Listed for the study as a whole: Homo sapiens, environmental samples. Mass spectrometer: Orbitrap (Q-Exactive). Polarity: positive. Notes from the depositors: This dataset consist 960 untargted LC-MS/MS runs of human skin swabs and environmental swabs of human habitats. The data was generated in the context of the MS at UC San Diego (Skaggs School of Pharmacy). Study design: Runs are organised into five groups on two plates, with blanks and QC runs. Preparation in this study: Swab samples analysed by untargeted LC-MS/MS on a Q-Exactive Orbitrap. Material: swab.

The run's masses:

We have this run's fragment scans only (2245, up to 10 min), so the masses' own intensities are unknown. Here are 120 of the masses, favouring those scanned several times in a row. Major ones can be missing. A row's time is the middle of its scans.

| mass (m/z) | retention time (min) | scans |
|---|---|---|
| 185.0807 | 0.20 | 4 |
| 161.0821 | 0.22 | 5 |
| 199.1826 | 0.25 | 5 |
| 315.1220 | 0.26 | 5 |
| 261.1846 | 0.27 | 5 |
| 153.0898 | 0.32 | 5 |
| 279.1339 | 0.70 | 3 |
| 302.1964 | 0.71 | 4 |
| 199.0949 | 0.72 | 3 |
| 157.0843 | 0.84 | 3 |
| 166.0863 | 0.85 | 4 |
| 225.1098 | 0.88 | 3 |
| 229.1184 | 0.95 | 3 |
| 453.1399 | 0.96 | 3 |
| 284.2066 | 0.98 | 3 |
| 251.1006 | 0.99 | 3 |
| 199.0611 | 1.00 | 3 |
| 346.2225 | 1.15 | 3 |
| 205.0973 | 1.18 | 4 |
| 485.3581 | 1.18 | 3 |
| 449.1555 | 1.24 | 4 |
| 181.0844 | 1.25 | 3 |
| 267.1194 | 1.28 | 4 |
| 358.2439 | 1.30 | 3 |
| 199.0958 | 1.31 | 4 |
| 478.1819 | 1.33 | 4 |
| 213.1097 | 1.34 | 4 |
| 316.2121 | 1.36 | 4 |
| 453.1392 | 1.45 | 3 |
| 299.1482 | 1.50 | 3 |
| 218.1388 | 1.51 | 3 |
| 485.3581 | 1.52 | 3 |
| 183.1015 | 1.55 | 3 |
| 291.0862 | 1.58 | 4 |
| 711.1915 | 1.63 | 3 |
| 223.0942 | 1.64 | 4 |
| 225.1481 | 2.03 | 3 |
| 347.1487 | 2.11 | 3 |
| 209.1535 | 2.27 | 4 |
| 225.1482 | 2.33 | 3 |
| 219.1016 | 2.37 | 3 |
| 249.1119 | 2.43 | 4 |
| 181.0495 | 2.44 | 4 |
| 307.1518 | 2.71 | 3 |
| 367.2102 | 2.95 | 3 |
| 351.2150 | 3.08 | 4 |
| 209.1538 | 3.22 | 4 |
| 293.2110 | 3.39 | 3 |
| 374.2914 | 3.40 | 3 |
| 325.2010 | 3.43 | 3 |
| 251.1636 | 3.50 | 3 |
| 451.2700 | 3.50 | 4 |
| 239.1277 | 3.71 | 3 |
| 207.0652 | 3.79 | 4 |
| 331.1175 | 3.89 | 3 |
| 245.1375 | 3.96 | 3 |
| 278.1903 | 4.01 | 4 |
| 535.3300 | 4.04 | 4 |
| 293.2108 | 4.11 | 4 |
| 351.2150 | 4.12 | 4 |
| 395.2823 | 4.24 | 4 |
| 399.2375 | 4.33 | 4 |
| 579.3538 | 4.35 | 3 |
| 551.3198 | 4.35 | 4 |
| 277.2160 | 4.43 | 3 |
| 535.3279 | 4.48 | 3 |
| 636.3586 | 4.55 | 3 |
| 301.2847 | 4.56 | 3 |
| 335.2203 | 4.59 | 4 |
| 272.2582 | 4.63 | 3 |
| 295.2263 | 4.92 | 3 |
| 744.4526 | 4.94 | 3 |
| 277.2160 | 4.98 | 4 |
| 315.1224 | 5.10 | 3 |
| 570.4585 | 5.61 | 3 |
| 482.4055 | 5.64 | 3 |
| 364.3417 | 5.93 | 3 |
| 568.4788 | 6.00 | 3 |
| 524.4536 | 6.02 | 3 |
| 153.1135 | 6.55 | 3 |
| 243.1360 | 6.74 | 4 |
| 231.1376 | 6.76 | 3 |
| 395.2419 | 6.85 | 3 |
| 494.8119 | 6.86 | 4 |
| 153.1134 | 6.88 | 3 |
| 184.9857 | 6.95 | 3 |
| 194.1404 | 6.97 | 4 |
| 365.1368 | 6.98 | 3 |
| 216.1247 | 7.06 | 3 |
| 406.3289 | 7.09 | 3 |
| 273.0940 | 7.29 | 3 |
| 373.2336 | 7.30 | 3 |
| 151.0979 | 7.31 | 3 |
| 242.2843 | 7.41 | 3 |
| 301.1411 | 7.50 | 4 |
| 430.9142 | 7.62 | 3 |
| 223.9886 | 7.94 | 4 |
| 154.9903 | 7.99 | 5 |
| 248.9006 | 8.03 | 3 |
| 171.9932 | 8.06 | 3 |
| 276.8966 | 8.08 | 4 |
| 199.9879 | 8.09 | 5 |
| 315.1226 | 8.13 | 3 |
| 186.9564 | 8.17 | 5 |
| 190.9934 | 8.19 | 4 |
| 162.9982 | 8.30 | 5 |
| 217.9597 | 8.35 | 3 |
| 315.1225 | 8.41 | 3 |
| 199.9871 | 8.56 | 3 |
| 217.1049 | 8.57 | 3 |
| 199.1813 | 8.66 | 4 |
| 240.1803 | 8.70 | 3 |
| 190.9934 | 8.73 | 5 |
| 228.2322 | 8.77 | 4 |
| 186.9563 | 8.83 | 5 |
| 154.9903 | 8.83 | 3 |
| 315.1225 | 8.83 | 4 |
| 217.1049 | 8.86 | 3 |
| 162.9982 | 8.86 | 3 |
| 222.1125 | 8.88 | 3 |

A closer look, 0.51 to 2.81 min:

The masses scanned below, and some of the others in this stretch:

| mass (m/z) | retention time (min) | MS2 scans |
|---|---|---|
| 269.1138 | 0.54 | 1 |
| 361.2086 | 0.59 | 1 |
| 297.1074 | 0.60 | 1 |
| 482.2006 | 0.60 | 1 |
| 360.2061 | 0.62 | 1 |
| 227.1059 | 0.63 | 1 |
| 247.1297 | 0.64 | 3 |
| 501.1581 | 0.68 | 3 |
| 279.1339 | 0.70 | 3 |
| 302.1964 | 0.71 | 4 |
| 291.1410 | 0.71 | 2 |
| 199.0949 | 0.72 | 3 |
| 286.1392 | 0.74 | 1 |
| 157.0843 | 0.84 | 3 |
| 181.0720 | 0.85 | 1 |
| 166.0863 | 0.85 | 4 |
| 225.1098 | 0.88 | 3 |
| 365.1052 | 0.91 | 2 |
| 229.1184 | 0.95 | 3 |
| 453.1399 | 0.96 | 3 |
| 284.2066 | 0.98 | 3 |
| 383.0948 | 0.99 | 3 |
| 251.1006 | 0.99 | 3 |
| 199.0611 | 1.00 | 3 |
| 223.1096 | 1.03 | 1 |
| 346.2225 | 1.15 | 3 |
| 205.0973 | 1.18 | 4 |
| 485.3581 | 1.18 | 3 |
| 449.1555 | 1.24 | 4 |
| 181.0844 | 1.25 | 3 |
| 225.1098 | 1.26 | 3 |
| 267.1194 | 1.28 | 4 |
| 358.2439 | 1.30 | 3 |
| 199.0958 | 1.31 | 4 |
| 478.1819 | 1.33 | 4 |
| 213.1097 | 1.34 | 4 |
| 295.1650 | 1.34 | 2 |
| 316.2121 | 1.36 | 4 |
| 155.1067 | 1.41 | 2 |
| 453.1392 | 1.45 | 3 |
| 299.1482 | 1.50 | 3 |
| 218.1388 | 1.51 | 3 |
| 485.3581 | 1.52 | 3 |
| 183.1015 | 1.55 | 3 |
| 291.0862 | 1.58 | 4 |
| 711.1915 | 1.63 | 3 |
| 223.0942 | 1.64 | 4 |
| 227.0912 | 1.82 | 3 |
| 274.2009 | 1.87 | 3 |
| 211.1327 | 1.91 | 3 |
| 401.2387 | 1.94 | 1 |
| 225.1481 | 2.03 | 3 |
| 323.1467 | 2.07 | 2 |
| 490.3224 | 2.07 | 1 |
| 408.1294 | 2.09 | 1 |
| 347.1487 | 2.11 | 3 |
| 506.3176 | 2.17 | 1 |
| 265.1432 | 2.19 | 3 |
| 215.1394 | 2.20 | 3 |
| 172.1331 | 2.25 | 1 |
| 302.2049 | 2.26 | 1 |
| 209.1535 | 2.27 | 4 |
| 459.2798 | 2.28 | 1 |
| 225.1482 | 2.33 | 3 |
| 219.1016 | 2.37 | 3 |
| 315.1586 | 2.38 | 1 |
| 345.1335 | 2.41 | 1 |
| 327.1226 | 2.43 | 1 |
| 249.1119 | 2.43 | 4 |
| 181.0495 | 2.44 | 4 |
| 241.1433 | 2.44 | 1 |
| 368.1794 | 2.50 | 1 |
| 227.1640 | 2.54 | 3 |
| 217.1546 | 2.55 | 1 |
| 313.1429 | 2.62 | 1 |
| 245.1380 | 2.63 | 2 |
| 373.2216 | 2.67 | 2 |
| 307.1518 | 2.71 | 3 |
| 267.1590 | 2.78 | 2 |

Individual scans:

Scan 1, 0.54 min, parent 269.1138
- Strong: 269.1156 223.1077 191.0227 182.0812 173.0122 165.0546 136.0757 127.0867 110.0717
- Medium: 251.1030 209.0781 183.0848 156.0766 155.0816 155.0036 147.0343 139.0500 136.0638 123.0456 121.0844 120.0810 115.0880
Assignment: Likely Ser-Tyr, NC(CO)C(=O)NC(Cc1ccc(O)cc1)C(=O)O or a close isomer (C12H16N2O5, [M+H]+). Likely class: Carboxylic acids and derivatives.
Candidates for C12H16N2O5 [M+H]+, with the chance of each:
  Ser-Tyr, NC(CO)C(=O)NC(Cc1ccc(O)cc1)C(=O)O: 41%
  none of these: 59%
Peak formulas, by exact mass:
  269.1156 C12H17N2O5+ (precursor)
  251.1030 C12H15N2O4+ (H2O lost)
  223.1077 C11H15N2O3+ (CH2O2 lost)
  182.0812 C9H12NO3+ (C3H5NO2 lost)
  165.0546 C9H9O3+ (C3H8N2O2 lost)
  155.0816 C7H11N2O2+ (C5H6O3 lost)
  139.0500 C6H7N2O2+ (C6H10O3 lost)
  136.0757 C8H10NO+ (C4H7NO4 lost)
  127.0867 C6H11N2O+ (C6H6O4 lost)
  120.0810 C8H10N+ (C4H7NO5 lost)

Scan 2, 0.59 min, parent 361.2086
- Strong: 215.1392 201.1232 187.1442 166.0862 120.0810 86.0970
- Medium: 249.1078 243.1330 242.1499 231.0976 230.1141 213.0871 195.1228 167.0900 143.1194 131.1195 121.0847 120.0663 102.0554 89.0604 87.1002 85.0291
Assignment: Small ions: 120.0810 C8H10N+, 102.0554 C4H8NO2+, 86.0970 C5H12N+. Possible markers: 120.0810 (phenylalanine immonium), 86.0970 (leucine or isoleucine immonium). No formula scored well. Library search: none.

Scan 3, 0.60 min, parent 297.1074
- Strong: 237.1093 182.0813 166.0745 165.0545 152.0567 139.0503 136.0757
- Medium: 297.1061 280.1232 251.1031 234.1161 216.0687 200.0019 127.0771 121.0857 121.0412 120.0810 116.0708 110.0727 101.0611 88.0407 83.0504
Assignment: Ion formula probably C13H17N2O6+. This scan alone may not settle the call.
Peak formulas, by exact mass:
  297.1061 C13H17N2O6+ (precursor)
  251.1031 C12H15N2O4+ (CH2O2 lost)
  182.0813 C9H12NO3+ (C4H5NO3 lost)
  166.0745 C8H10N2O2+•
  165.0545 C9H9O3+ (C4H8N2O3 lost)
  139.0503 C6H7N2O2+ (C7H10O4 lost)
  136.0757 C8H10NO+ (C5H7NO5 lost)
  120.0810 C8H10N+ (C5H7NO6 lost)
  116.0708 C5H10NO2+ (C8H7NO4 lost)

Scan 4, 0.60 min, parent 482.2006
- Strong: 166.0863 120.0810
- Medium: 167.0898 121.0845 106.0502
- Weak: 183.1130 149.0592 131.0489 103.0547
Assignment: Small ions: 120.0810 C8H10N+, 106.0502 C3H8NO3+. Possible markers: 120.0810 (phenylalanine immonium). No formula scored well. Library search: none.

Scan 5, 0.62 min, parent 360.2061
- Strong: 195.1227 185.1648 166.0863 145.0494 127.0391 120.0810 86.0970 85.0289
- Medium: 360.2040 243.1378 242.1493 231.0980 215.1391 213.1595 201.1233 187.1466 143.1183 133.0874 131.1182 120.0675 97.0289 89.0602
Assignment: Small ions: 143.1183 C7H15N2O+, 131.1182 C6H15N2O+, 127.0391 C6H7O3+, 120.0810 C8H10N+, 97.0289 C5H5O2+, 89.0602 C4H9O2+, 86.0970 C5H12N+, 85.0289 C4H5O2+. Possible markers: 120.0810 (phenylalanine immonium), 86.0970 (leucine or isoleucine immonium). No formula scored well. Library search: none.

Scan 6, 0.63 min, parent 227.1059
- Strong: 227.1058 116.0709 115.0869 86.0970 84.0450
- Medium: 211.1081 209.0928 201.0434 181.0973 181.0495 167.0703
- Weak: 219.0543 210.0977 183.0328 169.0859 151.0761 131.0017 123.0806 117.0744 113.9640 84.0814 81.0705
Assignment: Formula candidates: C7H19N2O4S+, score 0.76. The first would be C7H18N2O4S as [M+H]+. Under C7H19N2O4S+: fragment formulas: 116.0709 C5H10NO2+, 115.0869 C5H11N2O+, 86.0970 C5H12N+, 84.0450 C4H6NO+. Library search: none.

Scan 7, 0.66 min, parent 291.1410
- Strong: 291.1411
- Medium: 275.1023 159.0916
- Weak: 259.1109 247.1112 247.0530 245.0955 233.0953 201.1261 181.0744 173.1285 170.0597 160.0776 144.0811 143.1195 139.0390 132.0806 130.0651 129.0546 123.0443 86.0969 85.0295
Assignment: Small ions: 173.1285 C8H17N2O2+, 132.0806 C9H10N+, 123.0443 C7H7O2+, 86.0969 C5H12N+. Possible markers: 86.0969 (leucine or isoleucine immonium). No formula scored well. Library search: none.

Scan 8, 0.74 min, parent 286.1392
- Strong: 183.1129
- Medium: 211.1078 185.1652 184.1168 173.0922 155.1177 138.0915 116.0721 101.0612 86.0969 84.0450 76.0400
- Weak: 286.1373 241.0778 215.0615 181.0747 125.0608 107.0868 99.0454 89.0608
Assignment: C12H20N3O5+; most likely C12H19N3O5 as [M+H]+. No structure assigned.
Candidates for C12H21N3O6 [M+H-H2O]+, with the chance of each:
  Glu-Val-Gly, CC(C)C(NC(=O)C(N)CCC(=O)O)C(=O)NCC(=O)O: 10%
  none of these: 90%
Peak formulas, by exact mass:
  286.1373 C12H20N3O5+ (precursor)
  211.1078 C10H15N2O3+ (C2H5NO2 lost)
  183.1129 C9H15N2O2+ (C3H5NO3 lost)
  173.0922 C7H13N2O3+ (C5H7NO2 lost)
  155.1177 C8H15N2O+ (C4H5NO4 lost)
  138.0915 C8H12NO+ (C4H8N2O4 lost)
  86.0969 C5H12N+
  84.0450 C4H6NO+
  76.0400 C2H6NO2+

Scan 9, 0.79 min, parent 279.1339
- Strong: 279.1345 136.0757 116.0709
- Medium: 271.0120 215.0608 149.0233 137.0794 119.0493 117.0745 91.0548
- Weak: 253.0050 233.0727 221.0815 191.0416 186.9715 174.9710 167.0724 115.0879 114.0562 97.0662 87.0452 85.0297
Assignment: Likely tyrosyl-proline, NC(Cc1ccc(O)cc1)C(=O)N1CCCC1C(=O)O or a close isomer (C14H18N2O4, [M+H]+). Likely class: Carboxylic acids and derivatives.
Peak formulas, by exact mass:
  279.1345 C14H19N2O4+ (precursor)
  149.0233 C8H5O3+ (C6H14N2O lost)
  136.0757 C8H10NO+ (C6H9NO3 lost)
  119.0493 C8H7O+ (C6H12N2O3 lost)
  116.0709 C5H10NO2+ (C9H9NO2 lost)
  91.0548 C7H7+ (C7H12N2O4 lost)

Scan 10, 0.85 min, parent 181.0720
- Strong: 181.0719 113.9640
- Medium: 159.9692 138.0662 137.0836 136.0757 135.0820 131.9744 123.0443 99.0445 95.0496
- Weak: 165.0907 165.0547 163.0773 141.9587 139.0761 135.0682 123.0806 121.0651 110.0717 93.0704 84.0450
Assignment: Ion formula probably C7H9N4O2+.

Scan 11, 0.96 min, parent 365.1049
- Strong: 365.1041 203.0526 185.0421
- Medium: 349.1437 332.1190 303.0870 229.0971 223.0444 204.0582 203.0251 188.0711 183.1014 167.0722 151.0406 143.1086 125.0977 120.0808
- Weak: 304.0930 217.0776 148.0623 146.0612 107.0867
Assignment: Neutral losses: C6H10O5 to 203.0526, C6H12O6 to 185.0421. Small ions: 120.0808 C8H10N+. Possible markers: 120.0808 (phenylalanine immonium). No formula scored well. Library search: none.

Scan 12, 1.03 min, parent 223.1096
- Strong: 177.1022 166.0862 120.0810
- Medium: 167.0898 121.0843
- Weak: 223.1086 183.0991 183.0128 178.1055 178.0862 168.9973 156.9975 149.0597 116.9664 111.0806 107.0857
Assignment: [M+H]+ of C11H14N2O3; a weak lead is Glycyl-phenylalanine, NCC(=O)NC(Cc1ccccc1)C(=O)O or something close to it.
Candidates for C11H14N2O3 [M+H]+, with the chance of each:
  Glycyl-phenylalanine, NCC(=O)NC(Cc1ccccc1)C(=O)O: 11%
  none of these: 89%
Peak formulas, by exact mass:
  223.1086 C11H15N2O3+ (precursor)
  177.1022 C10H13N2O+ (CH2O2 lost)
  166.0862 C9H12NO2+ (C2H3NO lost)
  120.0810 C8H10N+ (C3H5NO3 lost)

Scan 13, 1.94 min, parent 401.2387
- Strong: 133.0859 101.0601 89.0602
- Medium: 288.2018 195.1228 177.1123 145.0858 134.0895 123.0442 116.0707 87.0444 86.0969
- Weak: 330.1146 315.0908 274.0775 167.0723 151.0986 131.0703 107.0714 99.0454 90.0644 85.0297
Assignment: Small ions: 145.0858 C7H13O3+, 133.0859 C6H13O3+, 123.0442 C7H7O2+, 116.0707 C5H10NO2+, 101.0601 C5H9O2+, 89.0602 C4H9O2+, 87.0444 C4H7O2+, 86.0969 C5H12N+. Possible markers: 133.0859 (polyethylene glycol unit), 89.0602 (polyethylene glycol unit). Formula candidates: C18H33N4O6+, score 0.12. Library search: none.

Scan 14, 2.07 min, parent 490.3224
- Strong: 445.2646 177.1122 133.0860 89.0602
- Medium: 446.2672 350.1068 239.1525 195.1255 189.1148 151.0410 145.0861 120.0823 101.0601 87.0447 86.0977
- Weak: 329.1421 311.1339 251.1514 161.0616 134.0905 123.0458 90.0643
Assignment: C21H48NO11+; most likely C21H44O11 as [M+NH4]+. No structure assigned.
Peak formulas, by exact mass:
  445.2646 C19H41O11+ (C2H7N lost)
  177.1122 C8H17O4+
  145.0861 C7H13O3+
  133.0860 C6H13O3+
  101.0601 C5H9O2+
  89.0602 C4H9O2+
  87.0447 C4H7O2+

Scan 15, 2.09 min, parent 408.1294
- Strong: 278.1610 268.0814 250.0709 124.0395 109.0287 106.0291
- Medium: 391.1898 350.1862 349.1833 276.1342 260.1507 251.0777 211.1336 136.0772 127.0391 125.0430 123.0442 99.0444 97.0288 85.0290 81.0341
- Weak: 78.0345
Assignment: C19H22NO9+; most likely C19H21NO9 as [M+H]+. No structure assigned. Likely class: Organooxygen compounds.
Candidates for C19H21NO9 [M+H]+, with the chance of each:
  COc1cc(O)ccc1OC1OC(COC(=O)c2cccnc2)C(O)C(O)C1O (in silico): 7%
  COc1cc(OC2OC(COC(=O)c3cccnc3)C(O)C(O)C2O)ccc1O (in silico): 3%
  none of these: 90%
Peak formulas, by exact mass:
  268.0814 C12H14NO6+ (C7H8O3 lost)
  250.0709 C12H12NO5+ (C7H10O4 lost)
  127.0391 C6H7O3+
  124.0395 C6H6NO2+
  123.0442 C7H7O2+
  109.0287 C6H5O2+
  106.0291 C6H4NO+
  99.0444 C5H7O2+
  97.0288 C5H5O2+
  85.0290 C4H5O2+
  81.0341 C5H5O+
  78.0345 C5H4N+

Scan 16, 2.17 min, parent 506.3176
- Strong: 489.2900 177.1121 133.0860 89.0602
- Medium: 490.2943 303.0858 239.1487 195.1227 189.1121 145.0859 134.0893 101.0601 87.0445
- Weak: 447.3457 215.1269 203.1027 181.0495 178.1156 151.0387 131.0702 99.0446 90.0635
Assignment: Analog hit: dodecaethylene glycol | OCCOCCOCCOCCOCCOCCOCCOCCOCCOCCOCCOCCO | [M+NH4]+ | delta -58.0419 | -C3H6O. So [M+NH4]+ of C21H44O12. The formula is firmer than the structure.
Peak formulas, by exact mass:
  489.2900 C21H45O12+ (NH3 lost)
  177.1121 C8H17O4+
  133.0860 C6H13O3+
  131.0702 C6H11O3+
  89.0602 C4H9O2+
  87.0445 C4H7O2+

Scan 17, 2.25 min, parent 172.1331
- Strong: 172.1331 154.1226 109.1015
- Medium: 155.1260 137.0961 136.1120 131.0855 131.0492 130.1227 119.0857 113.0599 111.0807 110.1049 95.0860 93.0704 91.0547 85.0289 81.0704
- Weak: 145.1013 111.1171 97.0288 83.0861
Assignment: The ion is C9H18NO2+.
Peak formulas, by exact mass:
  172.1331 C9H18NO2+ (precursor)
  154.1226 C9H16NO+ (H2O lost)
  137.0961 C9H13O+ (H2O + NH3 lost)
  136.1120 C9H14N+ (2 H2O lost)
  130.1227 C7H16NO+ (C2H2O lost)
  119.0857 C9H11+ (2 H2O + NH3 lost)
  113.0599 C6H9O2+ (C3H9N lost)
  111.1171 C8H15+ (CH3NO2 lost)
  111.0807 C7H11O+ (C2H7NO lost)
  109.1015 C8H13+ (CH5NO2 lost)
  95.0860 C7H11+ (C2H7NO2 lost)
  93.0704 C7H9+
  91.0547 C7H7+
  85.0289 C4H5O2+ (C5H13N lost)
  81.0704 C6H9+ (C3H9NO2 lost)

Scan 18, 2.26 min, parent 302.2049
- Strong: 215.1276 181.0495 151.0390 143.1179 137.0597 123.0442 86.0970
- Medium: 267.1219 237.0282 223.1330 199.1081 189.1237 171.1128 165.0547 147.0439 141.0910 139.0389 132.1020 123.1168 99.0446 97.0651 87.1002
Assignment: Small ions: 132.1020 C6H14NO2+, 99.0446 C5H7O2+, 97.0651 C6H9O+, 86.0970 C5H12N+. Possible markers: 86.0970 (leucine or isoleucine immonium). No formula scored well. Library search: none.

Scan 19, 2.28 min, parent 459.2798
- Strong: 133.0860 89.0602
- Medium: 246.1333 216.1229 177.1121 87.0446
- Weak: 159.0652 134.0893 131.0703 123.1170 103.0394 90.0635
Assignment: Likely decaethylene glycol, OCCOCCOCCOCCOCCOCCOCCOCCOCCOCCO (C20H42O11, [M+H]+).
Candidates for C20H42O11 [M+H]+, with the chance of each:
  decaethylene glycol, OCCOCCOCCOCCOCCOCCOCCOCCOCCOCCO: 89%
  none of these: 11%
Peak formulas, by exact mass:
  177.1121 C8H17O4+
  133.0860 C6H13O3+
  89.0602 C4H9O2+
  87.0446 C4H7O2+

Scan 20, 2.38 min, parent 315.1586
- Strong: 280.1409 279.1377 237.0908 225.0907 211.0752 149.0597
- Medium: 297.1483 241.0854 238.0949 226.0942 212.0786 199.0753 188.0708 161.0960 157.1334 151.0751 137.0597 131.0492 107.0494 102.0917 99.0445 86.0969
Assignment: Precursor ion composition C19H23O4+; no structure assigned.
Peak formulas, by exact mass:
  297.1483 C19H21O3+ (H2O lost)
  279.1377 C19H19O2+ (2 H2O lost)
  241.0854 C15H13O3+ (C4H10O lost)
  237.0908 C16H13O2+
  225.0907 C15H13O2+ (C4H10O2 lost)
  211.0752 C14H11O2+ (C5H12O2 lost)
  199.0753 C13H11O2+ (C6H12O2 lost)
  161.0960 C11H13O+ (C8H10O3 lost)
  151.0751 C9H11O2+ (C10H12O2 lost)
  149.0597 C9H9O2+ (C10H14O2 lost)
  137.0597 C8H9O2+ (C11H14O2 lost)
  131.0492 C9H7O+ (C10H16O3 lost)
  107.0494 C7H7O+
  99.0445 C5H7O2+

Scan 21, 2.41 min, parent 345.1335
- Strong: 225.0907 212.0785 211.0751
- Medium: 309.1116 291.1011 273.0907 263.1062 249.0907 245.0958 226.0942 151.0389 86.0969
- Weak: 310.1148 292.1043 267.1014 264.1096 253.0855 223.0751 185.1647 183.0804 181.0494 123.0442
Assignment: C19H21O6+; most likely C19H20O6 as [M+H]+. No structure assigned.
Candidates for C19H20O6 [M+H]+, with the chance of each:
  carpinontriol B, O=C1CCc2ccc(O)c(c2)-c2cc(ccc2O)CC(O)C(O)C1O: 13%
  Carpinontriol A, O=C1CC(O)C(O)Cc2ccc(O)c(c2)-c2cc(ccc2O)CC1O: 11%
  O=C1CC(O)Cc2ccc(O)c(c2)-c2cc(ccc2O)CC(O)C1O: 4%
  none of these: 72%
Peak formulas, by exact mass:
  309.1116 C19H17O4+ (2 H2O lost)
  291.1011 C19H15O3+ (3 H2O lost)
  273.0907 C19H13O2+
  263.1062 C18H15O2+
  253.0855 C16H13O3+ (C3H8O3 lost)
  249.0907 C17H13O2+
  245.0958 C18H13O+
  225.0907 C15H13O2+ (C4H8O4 lost)
  223.0751 C15H11O2+ (C4H10O4 lost)
  211.0751 C14H11O2+ (C5H10O4 lost)
  151.0389 C8H7O3+ (C11H14O3 lost)

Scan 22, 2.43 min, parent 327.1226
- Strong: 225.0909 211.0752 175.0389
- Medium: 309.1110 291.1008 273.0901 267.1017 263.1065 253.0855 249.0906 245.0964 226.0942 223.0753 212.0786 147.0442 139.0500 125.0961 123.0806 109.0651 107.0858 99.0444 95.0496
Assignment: Elutes with scan 21, and together they fit one molecule, C19H20O6, as [M+H]+ there and [M+H-H2O]+ here. That would make the ion C19H19O5+.
Peak formulas, by exact mass:
  291.1008 C19H15O3+ (2 H2O lost)
  267.1017 C17H15O3+ (C2H4O2 lost)
  263.1065 C18H15O2+ (CH2O2 + H2O lost)
  253.0855 C16H13O3+ (C3H6O2 lost)
  249.0906 C17H13O2+ (C2H6O3 lost)
  245.0964 C18H13O+
  225.0909 C15H13O2+ (C4H6O3 lost)
  223.0753 C15H11O2+ (C4H8O3 lost)
  211.0752 C14H11O2+ (C5H8O3 lost)
  175.0389 C10H7O3+ (C9H12O2 lost)
  147.0442 C9H7O2+ (C10H12O3 lost)
  109.0651 C7H9O+
  107.0858 C8H11+
  99.0444 C5H7O2+
  95.0496 C6H7O+

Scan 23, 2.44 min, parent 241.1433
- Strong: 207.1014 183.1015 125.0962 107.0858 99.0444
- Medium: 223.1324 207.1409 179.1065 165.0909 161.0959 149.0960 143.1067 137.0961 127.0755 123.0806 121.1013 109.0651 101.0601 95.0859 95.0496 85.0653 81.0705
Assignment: The ion is C13H21O4+.
Candidates for C13H20O4 [M+H]+, with the chance of each:
  CC(=O)C=CC1(O)C2(C)COC1(C)CC(O)C2: 8%
  6,6-dimethylundecane-2,5,7,10-tetrone, CC(=O)CCC(=O)C(C)(C)C(=O)CCC(C)=O (in silico): 3%
  none of these: 89%
Peak formulas, by exact mass:
  223.1324 C13H19O3+ (H2O lost)
  207.1014 C12H15O3+
  183.1015 C10H15O3+ (C3H6O lost)
  179.1065 C11H15O2+ (C2H6O2 lost)
  165.0909 C10H13O2+ (C3H8O2 lost)
  161.0959 C11H13O+
  149.0960 C10H13O+ (C3H8O3 lost)
  143.1067 C8H15O2+ (C5H6O2 lost)
  137.0961 C9H13O+ (C4H8O3 lost)
  127.0755 C7H11O2+ (C6H10O2 lost)
  121.1013 C9H13+ (C4H8O4 lost)
  109.0651 C7H9O+ (C6H12O3 lost)
  107.0858 C8H11+ (C5H10O4 lost)
  101.0601 C5H9O2+ (C8H12O2 lost)
  99.0444 C5H7O2+ (C8H14O2 lost)
  95.0859 C7H11+ (C6H10O4 lost)
  95.0496 C6H7O+ (C7H14O3 lost)
  85.0653 C5H9O+ (C8H12O3 lost)
  81.0705 C6H9+ (C7H12O4 lost)

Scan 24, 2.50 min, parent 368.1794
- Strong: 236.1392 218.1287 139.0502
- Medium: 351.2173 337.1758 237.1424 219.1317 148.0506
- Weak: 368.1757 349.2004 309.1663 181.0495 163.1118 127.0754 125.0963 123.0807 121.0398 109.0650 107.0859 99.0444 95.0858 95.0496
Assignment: C17H26N3O6+; most likely C17H25N3O6 as [M+H]+. No structure assigned. Likely class: Pyrimidine nucleosides.
Candidates for C17H25N3O6 [M+H]+, with the chance of each:
  CCCCCC(O)c1cnc2ccn(C3OC(CO)C(O)C3O)c(=O)n12 (in silico): 15%
  none of these: 85%
Peak formulas, by exact mass:
  236.1392 C12H18N3O2+ (C5H8O4 lost)
  218.1287 C12H16N3O+ (C5H10O5 lost)
  148.0506 C7H6N3O+
  139.0502 C6H7N2O2+
  127.0754 C7H11O2+
  99.0444 C5H7O2+

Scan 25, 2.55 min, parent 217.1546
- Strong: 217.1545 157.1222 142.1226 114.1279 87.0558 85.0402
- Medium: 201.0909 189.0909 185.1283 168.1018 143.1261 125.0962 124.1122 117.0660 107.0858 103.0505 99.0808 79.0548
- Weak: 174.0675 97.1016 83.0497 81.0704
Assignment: Ion formula probably C10H21N2O3+.
Peak formulas, by exact mass:
  217.1545 C10H21N2O3+ (precursor)
  185.1283 C9H17N2O2+ (CH4O lost)
  168.1018 C9H14NO2+
  157.1222 C9H17O2+ (CH4N2O lost)
  142.1226 C8H16NO+ (C2H5NO2 lost)
  124.1122 C8H14N+ (C2H7NO3 lost)
  117.0660 C4H9N2O2+ (C6H12O lost)
  114.1279 C7H16N+ (C3H5NO3 lost)
  107.0858 C8H11+
  103.0505 C3H7N2O2+ (C7H14O lost)
  99.0808 C6H11O+ (C4H10N2O2 lost)
  97.1016 C7H13+ (C3H8N2O3 lost)
  87.0558 C3H7N2O+ (C7H14O2 lost)
  85.0402 C3H5N2O+ (C7H16O2 lost)
  83.0497 C5H7O+ (C5H14N2O2 lost)
  81.0704 C6H9+ (C4H12N2O3 lost)
  79.0548 C6H7+

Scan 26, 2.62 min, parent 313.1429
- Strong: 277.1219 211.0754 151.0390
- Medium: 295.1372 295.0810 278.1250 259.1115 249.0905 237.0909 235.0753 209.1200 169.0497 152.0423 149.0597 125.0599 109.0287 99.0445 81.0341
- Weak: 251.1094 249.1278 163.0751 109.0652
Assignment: The ion is C19H21O4+.
Peak formulas, by exact mass:
  277.1219 C19H17O2+ (2 H2O lost)
  259.1115 C19H15O+ (3 H2O lost)
  249.1278 C18H17O+ (CH2O2 + H2O lost)
  249.0905 C17H13O2+
  237.0909 C16H13O2+ (C3H8O2 lost)
  235.0753 C16H11O2+
  211.0754 C14H11O2+ (C5H10O2 lost)
  169.0497 C8H9O4+ (C11H12 lost)
  163.0751 C10H11O2+ (C9H10O2 lost)
  151.0390 C8H7O3+ (C11H14O lost)
  149.0597 C9H9O2+ (C10H12O2 lost)
  125.0599 C7H9O2+ (C12H12O2 lost)
  109.0652 C7H9O+
  109.0287 C6H5O2+
  99.0445 C5H7O2+
  81.0341 C5H5O+

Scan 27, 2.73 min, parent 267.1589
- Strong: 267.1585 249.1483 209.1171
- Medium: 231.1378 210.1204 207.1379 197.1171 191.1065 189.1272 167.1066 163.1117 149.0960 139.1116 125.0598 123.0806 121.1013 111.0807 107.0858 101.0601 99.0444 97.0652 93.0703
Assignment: The ion is C15H23O4+.
Peak formulas, by exact mass:
  267.1585 C15H23O4+ (precursor)
  249.1483 C15H21O3+ (H2O lost)
  231.1378 C15H19O2+ (2 H2O lost)
  209.1171 C12H17O3+ (C3H6O lost)
  207.1379 C13H19O2+ (C2H4O2 lost)
  197.1171 C11H17O3+ (C4H6O lost)
  191.1065 C12H15O2+ (C3H8O2 lost)
  189.1272 C13H17O+ (C2H6O3 lost)
  167.1066 C10H15O2+ (C5H8O2 lost)
  163.1117 C11H15O+ (C4H8O3 lost)
  149.0960 C10H13O+ (C5H10O3 lost)
  139.1116 C9H15O+ (C6H8O3 lost)
  125.0598 C7H9O2+ (C8H14O2 lost)
  121.1013 C9H13+ (C6H10O4 lost)
  111.0807 C7H11O+ (C8H12O3 lost)
  107.0858 C8H11+ (C7H12O4 lost)
  101.0601 C5H9O2+ (C10H14O2 lost)
  99.0444 C5H7O2+ (C10H16O2 lost)
  97.0652 C6H9O+ (C9H14O3 lost)
  93.0703 C7H9+ (C8H14O4 lost)

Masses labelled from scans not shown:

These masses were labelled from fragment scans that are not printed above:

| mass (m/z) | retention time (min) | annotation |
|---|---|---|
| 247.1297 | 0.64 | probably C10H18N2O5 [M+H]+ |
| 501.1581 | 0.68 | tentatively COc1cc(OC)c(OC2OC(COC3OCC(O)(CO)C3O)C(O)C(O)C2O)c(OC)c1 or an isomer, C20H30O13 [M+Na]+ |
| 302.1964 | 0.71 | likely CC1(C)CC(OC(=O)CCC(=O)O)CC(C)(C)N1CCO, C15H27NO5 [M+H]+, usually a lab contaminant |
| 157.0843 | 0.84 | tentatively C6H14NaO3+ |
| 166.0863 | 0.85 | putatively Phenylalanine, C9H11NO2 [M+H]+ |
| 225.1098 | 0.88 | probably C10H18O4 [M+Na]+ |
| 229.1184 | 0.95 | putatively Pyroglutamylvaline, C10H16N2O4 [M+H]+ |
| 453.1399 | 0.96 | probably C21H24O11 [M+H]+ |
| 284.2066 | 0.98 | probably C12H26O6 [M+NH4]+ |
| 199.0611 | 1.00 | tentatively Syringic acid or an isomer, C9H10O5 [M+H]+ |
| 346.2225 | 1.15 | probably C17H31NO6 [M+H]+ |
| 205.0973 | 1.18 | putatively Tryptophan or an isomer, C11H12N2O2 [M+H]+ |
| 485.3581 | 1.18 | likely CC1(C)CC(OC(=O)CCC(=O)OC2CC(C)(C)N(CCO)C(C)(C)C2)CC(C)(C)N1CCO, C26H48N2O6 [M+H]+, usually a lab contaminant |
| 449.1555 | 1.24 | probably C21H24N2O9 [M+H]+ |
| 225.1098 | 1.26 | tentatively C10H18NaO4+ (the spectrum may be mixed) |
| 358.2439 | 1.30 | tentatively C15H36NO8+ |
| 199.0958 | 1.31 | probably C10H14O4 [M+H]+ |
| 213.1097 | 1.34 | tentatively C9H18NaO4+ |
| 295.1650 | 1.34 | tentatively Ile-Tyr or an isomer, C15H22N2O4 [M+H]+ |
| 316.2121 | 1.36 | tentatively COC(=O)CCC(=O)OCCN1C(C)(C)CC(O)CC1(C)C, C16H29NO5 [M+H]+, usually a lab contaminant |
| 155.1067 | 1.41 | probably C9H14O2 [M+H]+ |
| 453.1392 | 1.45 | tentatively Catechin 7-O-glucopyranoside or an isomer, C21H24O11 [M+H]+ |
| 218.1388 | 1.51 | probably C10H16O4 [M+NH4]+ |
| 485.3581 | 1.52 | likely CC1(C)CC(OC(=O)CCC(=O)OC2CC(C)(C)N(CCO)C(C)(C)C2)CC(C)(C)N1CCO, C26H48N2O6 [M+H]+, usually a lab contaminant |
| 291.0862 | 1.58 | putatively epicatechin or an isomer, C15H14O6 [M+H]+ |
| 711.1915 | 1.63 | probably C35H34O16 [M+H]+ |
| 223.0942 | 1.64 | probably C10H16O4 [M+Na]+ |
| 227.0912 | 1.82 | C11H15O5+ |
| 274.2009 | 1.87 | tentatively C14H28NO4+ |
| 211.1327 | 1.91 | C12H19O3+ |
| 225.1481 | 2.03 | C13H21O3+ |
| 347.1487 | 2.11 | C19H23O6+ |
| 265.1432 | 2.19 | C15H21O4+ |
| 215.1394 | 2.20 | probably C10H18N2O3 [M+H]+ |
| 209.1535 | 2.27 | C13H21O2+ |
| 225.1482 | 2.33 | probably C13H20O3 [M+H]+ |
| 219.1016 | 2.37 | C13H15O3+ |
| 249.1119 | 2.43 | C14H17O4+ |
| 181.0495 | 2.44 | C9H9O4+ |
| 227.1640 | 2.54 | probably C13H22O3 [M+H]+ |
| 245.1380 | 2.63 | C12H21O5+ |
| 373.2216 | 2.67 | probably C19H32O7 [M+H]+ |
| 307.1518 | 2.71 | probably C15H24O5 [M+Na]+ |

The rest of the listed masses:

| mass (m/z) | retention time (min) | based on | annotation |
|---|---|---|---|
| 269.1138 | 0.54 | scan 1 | likely Ser-Tyr or an isomer, C12H16N2O5 [M+H]+ |
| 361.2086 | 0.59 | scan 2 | not assigned |
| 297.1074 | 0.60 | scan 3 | tentatively C13H17N2O6+ |
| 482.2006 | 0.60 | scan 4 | not assigned |
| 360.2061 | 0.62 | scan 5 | not assigned |
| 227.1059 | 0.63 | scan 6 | not assigned |
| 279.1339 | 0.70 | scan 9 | likely tyrosyl-proline or an isomer, C14H18N2O4 [M+H]+ |
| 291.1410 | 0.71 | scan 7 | not assigned |
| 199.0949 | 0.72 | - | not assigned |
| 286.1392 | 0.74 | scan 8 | probably C12H19N3O5 [M+H]+ |
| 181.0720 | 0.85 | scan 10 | tentatively C7H9N4O2+ |
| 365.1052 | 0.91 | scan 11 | not assigned |
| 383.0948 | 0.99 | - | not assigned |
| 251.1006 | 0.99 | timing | probably [M+Na]+ of the molecule that gives 229.1184 (putatively Pyroglutamylvaline) |
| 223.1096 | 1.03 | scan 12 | tentatively Glycyl-phenylalanine or an isomer, C11H14N2O3 [M+H]+ |
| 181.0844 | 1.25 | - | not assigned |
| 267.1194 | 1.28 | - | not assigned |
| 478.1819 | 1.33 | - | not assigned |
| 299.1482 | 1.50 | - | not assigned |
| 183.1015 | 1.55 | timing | probably [M+H-H2O]+ of the molecule that gives 218.1388 (C10H16O4) |
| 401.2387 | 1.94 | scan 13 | not assigned |
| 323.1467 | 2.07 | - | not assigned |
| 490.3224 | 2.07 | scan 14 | probably C21H44O11 [M+NH4]+ |
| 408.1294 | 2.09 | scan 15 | probably C19H21NO9 [M+H]+ |
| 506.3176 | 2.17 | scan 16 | probably C21H44O12 [M+NH4]+, in a PEG-type series, so probably a contaminant |
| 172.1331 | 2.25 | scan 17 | C9H18NO2+ |
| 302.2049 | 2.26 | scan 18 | not assigned |
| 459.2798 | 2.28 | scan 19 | likely decaethylene glycol, C20H42O11 [M+H]+, usually a lab contaminant |
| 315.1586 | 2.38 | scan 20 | C19H23O4+ |
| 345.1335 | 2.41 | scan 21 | probably C19H20O6 [M+H]+ |
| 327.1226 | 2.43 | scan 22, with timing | probably [M+H-H2O]+ of the molecule that gives 345.1335 (C19H20O6) |
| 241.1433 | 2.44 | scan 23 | C13H21O4+ |
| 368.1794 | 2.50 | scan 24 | probably C17H25N3O6 [M+H]+ |
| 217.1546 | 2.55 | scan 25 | tentatively C10H21N2O3+ |
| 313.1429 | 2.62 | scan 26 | C19H21O4+ |
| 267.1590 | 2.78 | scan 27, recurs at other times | C15H23O4+ (perhaps background, or a peak's tail) |

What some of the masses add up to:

- At 0.95 min, 2 masses probably come from one molecule, putatively Pyroglutamylvaline (C10H16N2O4): 229.1184 [M+H]+ and 251.1006 [M+Na]+.
- At 1.51 min, 2 masses probably come from one molecule, C10H16O4: 218.1388 [M+NH4]+ and 183.1015 [M+H-H2O]+.
- At 2.41 min, 2 masses probably come from one molecule, C19H20O6: 345.1335 [M+H]+ and 327.1226 [M+H-H2O]+.